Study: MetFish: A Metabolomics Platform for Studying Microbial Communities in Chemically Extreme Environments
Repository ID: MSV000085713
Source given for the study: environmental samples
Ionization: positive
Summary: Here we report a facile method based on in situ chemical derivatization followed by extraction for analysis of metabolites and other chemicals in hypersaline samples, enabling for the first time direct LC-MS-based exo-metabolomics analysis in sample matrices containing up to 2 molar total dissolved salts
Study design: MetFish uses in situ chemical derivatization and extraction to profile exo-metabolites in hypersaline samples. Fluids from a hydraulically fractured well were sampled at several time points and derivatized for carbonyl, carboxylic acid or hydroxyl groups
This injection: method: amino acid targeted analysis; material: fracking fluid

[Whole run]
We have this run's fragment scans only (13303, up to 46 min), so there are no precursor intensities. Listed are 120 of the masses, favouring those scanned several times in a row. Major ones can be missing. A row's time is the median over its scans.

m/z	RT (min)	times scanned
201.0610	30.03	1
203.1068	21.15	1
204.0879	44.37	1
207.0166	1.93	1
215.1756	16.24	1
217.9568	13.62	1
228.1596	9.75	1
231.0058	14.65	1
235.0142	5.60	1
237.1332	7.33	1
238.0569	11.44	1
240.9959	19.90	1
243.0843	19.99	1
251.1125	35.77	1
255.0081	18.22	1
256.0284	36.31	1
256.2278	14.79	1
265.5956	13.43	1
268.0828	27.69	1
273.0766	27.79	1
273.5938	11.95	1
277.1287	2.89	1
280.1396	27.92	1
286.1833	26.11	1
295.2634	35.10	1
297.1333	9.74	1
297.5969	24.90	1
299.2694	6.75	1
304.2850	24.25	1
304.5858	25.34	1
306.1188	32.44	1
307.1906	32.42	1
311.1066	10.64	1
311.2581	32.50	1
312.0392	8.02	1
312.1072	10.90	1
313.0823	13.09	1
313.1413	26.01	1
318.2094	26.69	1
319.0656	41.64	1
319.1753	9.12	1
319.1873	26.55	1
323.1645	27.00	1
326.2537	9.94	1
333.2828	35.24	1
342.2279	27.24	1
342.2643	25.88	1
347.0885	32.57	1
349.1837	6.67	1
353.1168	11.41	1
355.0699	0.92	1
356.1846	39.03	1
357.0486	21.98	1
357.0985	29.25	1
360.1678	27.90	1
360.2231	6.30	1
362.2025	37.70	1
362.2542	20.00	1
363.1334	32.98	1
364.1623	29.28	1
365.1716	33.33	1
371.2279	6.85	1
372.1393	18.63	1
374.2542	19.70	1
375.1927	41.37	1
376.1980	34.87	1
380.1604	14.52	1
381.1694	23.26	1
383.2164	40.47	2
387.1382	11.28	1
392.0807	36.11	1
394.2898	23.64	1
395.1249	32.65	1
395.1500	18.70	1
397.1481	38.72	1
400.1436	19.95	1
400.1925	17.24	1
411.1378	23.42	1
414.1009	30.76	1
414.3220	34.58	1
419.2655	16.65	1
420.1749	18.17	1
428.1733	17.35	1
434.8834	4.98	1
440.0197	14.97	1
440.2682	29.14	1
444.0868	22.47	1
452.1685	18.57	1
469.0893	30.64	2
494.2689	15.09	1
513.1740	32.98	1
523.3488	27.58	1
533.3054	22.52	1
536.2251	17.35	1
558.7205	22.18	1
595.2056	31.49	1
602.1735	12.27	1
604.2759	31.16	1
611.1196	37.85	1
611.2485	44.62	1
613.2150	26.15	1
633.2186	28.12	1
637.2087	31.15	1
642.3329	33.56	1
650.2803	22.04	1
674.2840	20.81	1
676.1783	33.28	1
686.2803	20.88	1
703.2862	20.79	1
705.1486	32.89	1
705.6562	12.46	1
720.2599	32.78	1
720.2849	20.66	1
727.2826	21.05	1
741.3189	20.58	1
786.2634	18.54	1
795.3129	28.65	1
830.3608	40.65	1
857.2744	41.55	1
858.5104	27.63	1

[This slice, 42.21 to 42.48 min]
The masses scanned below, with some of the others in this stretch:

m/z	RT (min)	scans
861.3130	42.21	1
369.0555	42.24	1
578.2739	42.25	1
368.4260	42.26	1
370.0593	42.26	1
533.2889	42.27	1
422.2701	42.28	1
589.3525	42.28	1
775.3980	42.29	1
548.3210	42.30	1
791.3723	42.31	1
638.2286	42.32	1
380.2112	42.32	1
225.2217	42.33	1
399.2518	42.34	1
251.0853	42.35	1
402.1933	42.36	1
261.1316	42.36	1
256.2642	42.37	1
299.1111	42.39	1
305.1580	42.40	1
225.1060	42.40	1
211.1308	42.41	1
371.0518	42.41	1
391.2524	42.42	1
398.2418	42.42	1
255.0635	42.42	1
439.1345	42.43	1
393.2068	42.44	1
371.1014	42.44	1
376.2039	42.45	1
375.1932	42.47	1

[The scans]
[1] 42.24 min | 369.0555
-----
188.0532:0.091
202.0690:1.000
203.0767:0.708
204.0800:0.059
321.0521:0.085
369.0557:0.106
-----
Likely formula C19H16N2S3 ([M+H]+, ion C19H17N2S3+). (p = 0.77). Class: Benzothiazoles.
Assigned peaks:
188.0532 C11H10NS+ (loss of C8H7NS2)
202.0690 C12H12NS+ (loss of C7H5NS2)
203.0767 C12H13NS+•
321.0521 C18H13N2S2+ (loss of CH4S)
369.0557 precursor

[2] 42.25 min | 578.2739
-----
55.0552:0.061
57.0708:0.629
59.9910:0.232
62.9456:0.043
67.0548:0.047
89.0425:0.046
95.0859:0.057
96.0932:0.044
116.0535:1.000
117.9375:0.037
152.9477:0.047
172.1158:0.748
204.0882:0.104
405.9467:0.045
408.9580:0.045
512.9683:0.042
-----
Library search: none. No confident formula. Low-mass fragments fit 95.0859 C7H11+, 57.0708 C4H9+, 55.0552 C4H7+.

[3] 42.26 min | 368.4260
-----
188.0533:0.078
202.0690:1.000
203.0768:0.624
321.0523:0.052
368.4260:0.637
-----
Tentative composition C25H54N+. A better scan would help confirm this. Much of the strong signal is not assigned to this ion.

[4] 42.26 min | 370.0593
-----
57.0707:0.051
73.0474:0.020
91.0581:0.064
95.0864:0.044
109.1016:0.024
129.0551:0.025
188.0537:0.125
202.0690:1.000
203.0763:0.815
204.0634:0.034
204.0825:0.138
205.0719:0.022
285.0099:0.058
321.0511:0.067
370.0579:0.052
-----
Tentative composition C19H17N2S3+. What was isolated is the M+1 isotope of that ion. (p = 0.74)

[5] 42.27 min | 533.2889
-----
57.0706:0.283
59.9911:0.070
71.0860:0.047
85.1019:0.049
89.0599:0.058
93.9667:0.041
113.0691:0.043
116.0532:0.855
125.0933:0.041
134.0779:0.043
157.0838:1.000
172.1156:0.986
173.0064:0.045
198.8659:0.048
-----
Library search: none. No confident formula. Low-mass fragments fit 89.0599 C4H9O2+, 57.0706 C4H9+.

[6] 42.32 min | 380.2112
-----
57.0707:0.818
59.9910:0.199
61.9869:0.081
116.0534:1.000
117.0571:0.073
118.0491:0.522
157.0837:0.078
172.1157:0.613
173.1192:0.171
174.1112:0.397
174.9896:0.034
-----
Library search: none. Candidate ion formulas, none certain: C17H34NO6S+, score 0.09. Low-mass fragments fit 57.0707 C4H9+.

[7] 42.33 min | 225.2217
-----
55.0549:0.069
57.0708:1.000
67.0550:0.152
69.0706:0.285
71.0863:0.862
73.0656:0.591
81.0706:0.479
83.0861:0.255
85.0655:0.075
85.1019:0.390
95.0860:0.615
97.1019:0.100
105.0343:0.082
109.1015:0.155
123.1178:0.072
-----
Ion formula C15H29O+; adduct and structure open. (p = 1.00). Class: Fatty Acyls.
Assigned peaks:
55.0549 C4H7+ (loss of C11H22O)
57.0708 C4H9+ (loss of C11H20O)
67.0550 C5H7+ (loss of C10H22O)
69.0706 C5H9+ (loss of C10H20O)
71.0863 C5H11+ (loss of C10H18O)
73.0656 C4H9O+ (loss of C11H20)
81.0706 C6H9+ (loss of C9H20O)
83.0861 C6H11+ (loss of C9H18O)
85.0655 C5H9O+ (loss of C10H20)
85.1019 C6H13+ (loss of C9H16O)
95.0860 C7H11+ (loss of C8H18O)
97.1019 C7H13+ (loss of C8H16O)
109.1015 C8H13+ (loss of C7H16O)
123.1178 C9H15+ (loss of C6H14O)

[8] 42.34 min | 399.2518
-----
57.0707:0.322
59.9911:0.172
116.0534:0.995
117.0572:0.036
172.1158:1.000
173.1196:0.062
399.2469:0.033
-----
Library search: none. Candidate ion formulas, none certain: C17H39N2O6S+, score 0.11. Low-mass fragments fit 57.0707 C4H9+.

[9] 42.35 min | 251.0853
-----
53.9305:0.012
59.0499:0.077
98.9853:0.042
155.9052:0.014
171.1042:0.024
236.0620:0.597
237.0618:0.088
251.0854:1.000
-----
Dansylamide, CN(C)c1cccc2c(S(N)(=O)=O)cccc12 or a close isomer (C12H14N2O2S, [M+H]+). (p = 0.96). Class: Naphthalenes.
Structure candidates for C12H14N2O2S [M+H]+, most likely first:
Dansylamide, CN(C)c1cccc2c(S(N)(=O)=O)cccc12 (0.47)
something else (0.53)
Assigned peaks:
59.0499 C3H7O+ (loss of C9H8N2OS)
236.0620 C11H12N2O2S+•
251.0854 precursor

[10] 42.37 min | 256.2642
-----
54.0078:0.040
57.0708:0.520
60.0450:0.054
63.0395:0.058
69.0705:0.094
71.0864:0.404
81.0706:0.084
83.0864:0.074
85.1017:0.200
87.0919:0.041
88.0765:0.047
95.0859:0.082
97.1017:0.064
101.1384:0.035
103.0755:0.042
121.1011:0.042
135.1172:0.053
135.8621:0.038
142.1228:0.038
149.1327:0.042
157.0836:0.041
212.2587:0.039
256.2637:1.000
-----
Likely formula C16H33NO ([M+H]+, ion C16H34NO+). (p = 0.70).
Assigned peaks:
57.0708 C4H9+ (loss of C12H25NO)
60.0450 C2H6NO+ (loss of C14H28)
69.0705 C5H9+ (loss of C11H25NO)
71.0864 C5H11+ (loss of C11H23NO)
81.0706 C6H9+
83.0864 C6H11+ (loss of C10H23NO)
85.1017 C6H13+ (loss of C10H21NO)
88.0765 C4H10NO+ (loss of C12H24)
95.0859 C7H11+
97.1017 C7H13+ (loss of C9H21NO)
121.1011 C9H13+
135.1172 C10H15+
142.1228 C8H16NO+ (loss of C8H18)
256.2637 precursor

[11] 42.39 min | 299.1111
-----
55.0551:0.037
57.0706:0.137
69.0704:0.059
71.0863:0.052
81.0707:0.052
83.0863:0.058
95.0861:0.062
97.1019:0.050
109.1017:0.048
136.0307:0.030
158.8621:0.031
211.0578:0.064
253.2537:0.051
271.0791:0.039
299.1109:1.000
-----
Tentative composition C12H20NaO7+. The call may need more than this one scan. (p = 0.63).
Structure candidates for C12H20O7 [M+Na]+, most likely first:
Triethyl citrate, CCOC(=O)CC(O)(CC(=O)OCC)C(=O)OCC (0.26)
something else (0.74)
Assigned peaks:
55.0551 C4H7+
57.0706 C4H9+
69.0704 C5H9+
71.0863 C5H11+
81.0707 C6H9+
83.0863 C6H11+
95.0861 C7H11+
97.1019 C7H13+
109.1017 C8H13+ (loss of C4H7NaO7)
271.0791 C10H16NaO7+ (loss of C2H4)
299.1109 precursor

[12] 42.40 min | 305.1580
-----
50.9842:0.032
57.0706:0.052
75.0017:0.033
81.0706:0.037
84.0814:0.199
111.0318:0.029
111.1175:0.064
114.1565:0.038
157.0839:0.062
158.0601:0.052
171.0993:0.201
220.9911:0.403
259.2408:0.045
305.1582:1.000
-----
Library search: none. No confident formula. Low-mass fragments fit 111.1175 C8H15+, 84.0814 C5H10N+, 81.0706 C6H9+, 57.0706 C4H9+. Often a marker: 84.0814 (lysine or pipecolate immonium); isomers are possible.

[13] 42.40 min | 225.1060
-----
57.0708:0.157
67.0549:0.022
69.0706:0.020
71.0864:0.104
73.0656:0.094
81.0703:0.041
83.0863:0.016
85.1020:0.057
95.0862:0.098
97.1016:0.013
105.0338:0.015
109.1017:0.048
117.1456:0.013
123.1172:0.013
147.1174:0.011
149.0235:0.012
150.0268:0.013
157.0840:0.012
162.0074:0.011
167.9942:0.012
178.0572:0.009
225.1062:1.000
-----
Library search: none. Candidate ion formulas, none certain: C11H17N2OS+, score 0.67. The first would be C11H16N2OS as [M+H]+. If C11H17N2OS+: fragments: 147.1174 C11H15+, 123.1172 C9H15+, 109.1017 C8H13+, 105.0338 C7H5O+, 97.1016 C7H13+, 95.0862 C7H11+, 85.1020 C6H13+, 83.0863 C6H11+, 81.0703 C6H9+, 73.0656 C4H9O+, 71.0864 C5H11+, 69.0706 C5H9+, 67.0549 C5H7+, 57.0708 C4H9+.

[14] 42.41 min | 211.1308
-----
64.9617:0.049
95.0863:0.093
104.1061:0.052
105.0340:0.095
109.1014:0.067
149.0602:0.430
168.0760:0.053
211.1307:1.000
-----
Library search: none. No confident formula.

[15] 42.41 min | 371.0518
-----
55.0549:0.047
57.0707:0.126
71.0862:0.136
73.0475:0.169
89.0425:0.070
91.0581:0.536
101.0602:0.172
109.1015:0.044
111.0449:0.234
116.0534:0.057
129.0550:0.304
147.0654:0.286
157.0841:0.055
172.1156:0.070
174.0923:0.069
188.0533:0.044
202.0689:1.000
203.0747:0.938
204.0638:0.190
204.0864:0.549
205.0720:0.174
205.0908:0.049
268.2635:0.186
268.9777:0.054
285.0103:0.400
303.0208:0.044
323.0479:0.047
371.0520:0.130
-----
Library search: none. No confident formula. Low-mass fragments fit 111.0449 C6H7O2+, 101.0602 C5H9O2+, 71.0862 C5H11+, 57.0707 C4H9+.

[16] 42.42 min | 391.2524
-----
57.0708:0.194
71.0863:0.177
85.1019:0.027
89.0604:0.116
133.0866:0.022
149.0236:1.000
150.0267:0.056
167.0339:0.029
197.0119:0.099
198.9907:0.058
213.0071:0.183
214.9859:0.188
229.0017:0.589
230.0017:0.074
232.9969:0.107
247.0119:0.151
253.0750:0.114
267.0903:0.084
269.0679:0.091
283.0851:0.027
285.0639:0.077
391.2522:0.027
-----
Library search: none. No confident formula. Low-mass fragments fit 89.0604 C4H9O2+, 71.0863 C5H11+, 57.0708 C4H9+.

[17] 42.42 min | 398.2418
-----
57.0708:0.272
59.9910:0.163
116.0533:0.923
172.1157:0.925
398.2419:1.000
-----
Ion formula C21H33N3NaO3+; adduct and structure open. Another ion of the same compound would help confirm this. Much of the strong signal is not assigned to this ion.

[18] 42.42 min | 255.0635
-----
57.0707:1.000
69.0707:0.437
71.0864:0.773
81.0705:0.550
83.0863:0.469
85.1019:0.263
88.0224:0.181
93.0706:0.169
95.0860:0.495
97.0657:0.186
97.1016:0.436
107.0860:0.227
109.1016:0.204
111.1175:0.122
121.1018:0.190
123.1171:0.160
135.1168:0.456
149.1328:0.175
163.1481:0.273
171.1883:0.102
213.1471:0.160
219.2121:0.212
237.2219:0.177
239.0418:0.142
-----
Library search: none. Candidate ion formulas, none certain: C8H16O7P+, score 0.29. Low-mass fragments fit 97.1016 C7H13+, 97.0657 C6H9O+, 95.0860 C7H11+, 93.0706 C7H9+, 85.1019 C6H13+, 83.0863 C6H11+, 81.0705 C6H9+, 71.0864 C5H11+, 69.0707 C5H9+, 57.0707 C4H9+.

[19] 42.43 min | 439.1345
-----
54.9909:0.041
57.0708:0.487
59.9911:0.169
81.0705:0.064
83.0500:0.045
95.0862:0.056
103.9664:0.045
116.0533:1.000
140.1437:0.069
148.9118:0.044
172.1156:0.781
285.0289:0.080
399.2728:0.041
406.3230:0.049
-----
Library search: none. No confident formula. Low-mass fragments fit 140.1437 C9H18N+, 95.0862 C7H11+, 81.0705 C6H9+, 57.0708 C4H9+.

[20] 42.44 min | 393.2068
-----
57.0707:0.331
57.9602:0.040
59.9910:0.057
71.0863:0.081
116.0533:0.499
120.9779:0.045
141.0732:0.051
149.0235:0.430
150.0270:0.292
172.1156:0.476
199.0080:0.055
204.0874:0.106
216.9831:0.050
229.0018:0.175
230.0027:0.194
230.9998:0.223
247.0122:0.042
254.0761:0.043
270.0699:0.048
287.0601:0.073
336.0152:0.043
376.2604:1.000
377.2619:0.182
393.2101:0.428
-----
Tentative composition C18H37N2OS3+. A better scan would help confirm this.

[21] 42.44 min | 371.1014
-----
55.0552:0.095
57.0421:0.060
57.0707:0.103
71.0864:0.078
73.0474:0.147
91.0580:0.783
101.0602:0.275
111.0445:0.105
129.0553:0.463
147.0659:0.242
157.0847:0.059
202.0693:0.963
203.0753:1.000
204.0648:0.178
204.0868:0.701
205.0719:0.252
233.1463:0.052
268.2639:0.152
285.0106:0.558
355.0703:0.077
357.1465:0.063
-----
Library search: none. No confident formula. Low-mass fragments fit 129.0553 C6H9O3+, 111.0445 C6H7O2+, 101.0602 C5H9O2+, 71.0864 C5H11+, 57.0707 C4H9+.

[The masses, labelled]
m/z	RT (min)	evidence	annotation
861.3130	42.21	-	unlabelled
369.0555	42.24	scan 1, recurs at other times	probably C19H16N2S3 [M+H]+ (perhaps background, or a peak's tail)
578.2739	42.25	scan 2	unlabelled
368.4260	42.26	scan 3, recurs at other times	tentatively C25H54N+ (the spectrum may be mixed) (perhaps background, or a peak's tail)
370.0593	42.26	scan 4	perhaps an isotope peak of C19H17N2S3+
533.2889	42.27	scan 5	unlabelled
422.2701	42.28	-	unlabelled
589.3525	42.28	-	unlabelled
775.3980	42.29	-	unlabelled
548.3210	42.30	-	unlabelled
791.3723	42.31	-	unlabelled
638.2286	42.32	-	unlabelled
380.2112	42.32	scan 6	unlabelled
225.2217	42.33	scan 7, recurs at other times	C15H29O+ (perhaps background, or a peak's tail)
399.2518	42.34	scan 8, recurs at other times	unlabelled (perhaps background, or a peak's tail)
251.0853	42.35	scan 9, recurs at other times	Dansylamide or an isomer, C12H14N2O2S [M+H]+ (perhaps background, or a peak's tail)
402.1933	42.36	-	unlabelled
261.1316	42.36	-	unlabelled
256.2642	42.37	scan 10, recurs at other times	probably C16H33NO [M+H]+ (perhaps background, or a peak's tail)
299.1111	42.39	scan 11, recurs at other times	tentatively C12H20NaO7+ (perhaps background, or a peak's tail)
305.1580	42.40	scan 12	unlabelled
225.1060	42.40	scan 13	unlabelled
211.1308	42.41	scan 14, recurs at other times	unlabelled (perhaps background, or a peak's tail)
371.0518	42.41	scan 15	unlabelled
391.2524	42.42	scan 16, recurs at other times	unlabelled (perhaps background, or a peak's tail)
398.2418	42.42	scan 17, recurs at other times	probably C21H33N3NaO3+ (the spectrum may be mixed) (perhaps background, or a peak's tail)
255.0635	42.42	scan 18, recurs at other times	unlabelled (perhaps background, or a peak's tail)
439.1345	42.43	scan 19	unlabelled
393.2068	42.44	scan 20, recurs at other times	tentatively C18H37N2OS3+ (perhaps background, or a peak's tail)
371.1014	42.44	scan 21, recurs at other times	unlabelled (perhaps background, or a peak's tail)
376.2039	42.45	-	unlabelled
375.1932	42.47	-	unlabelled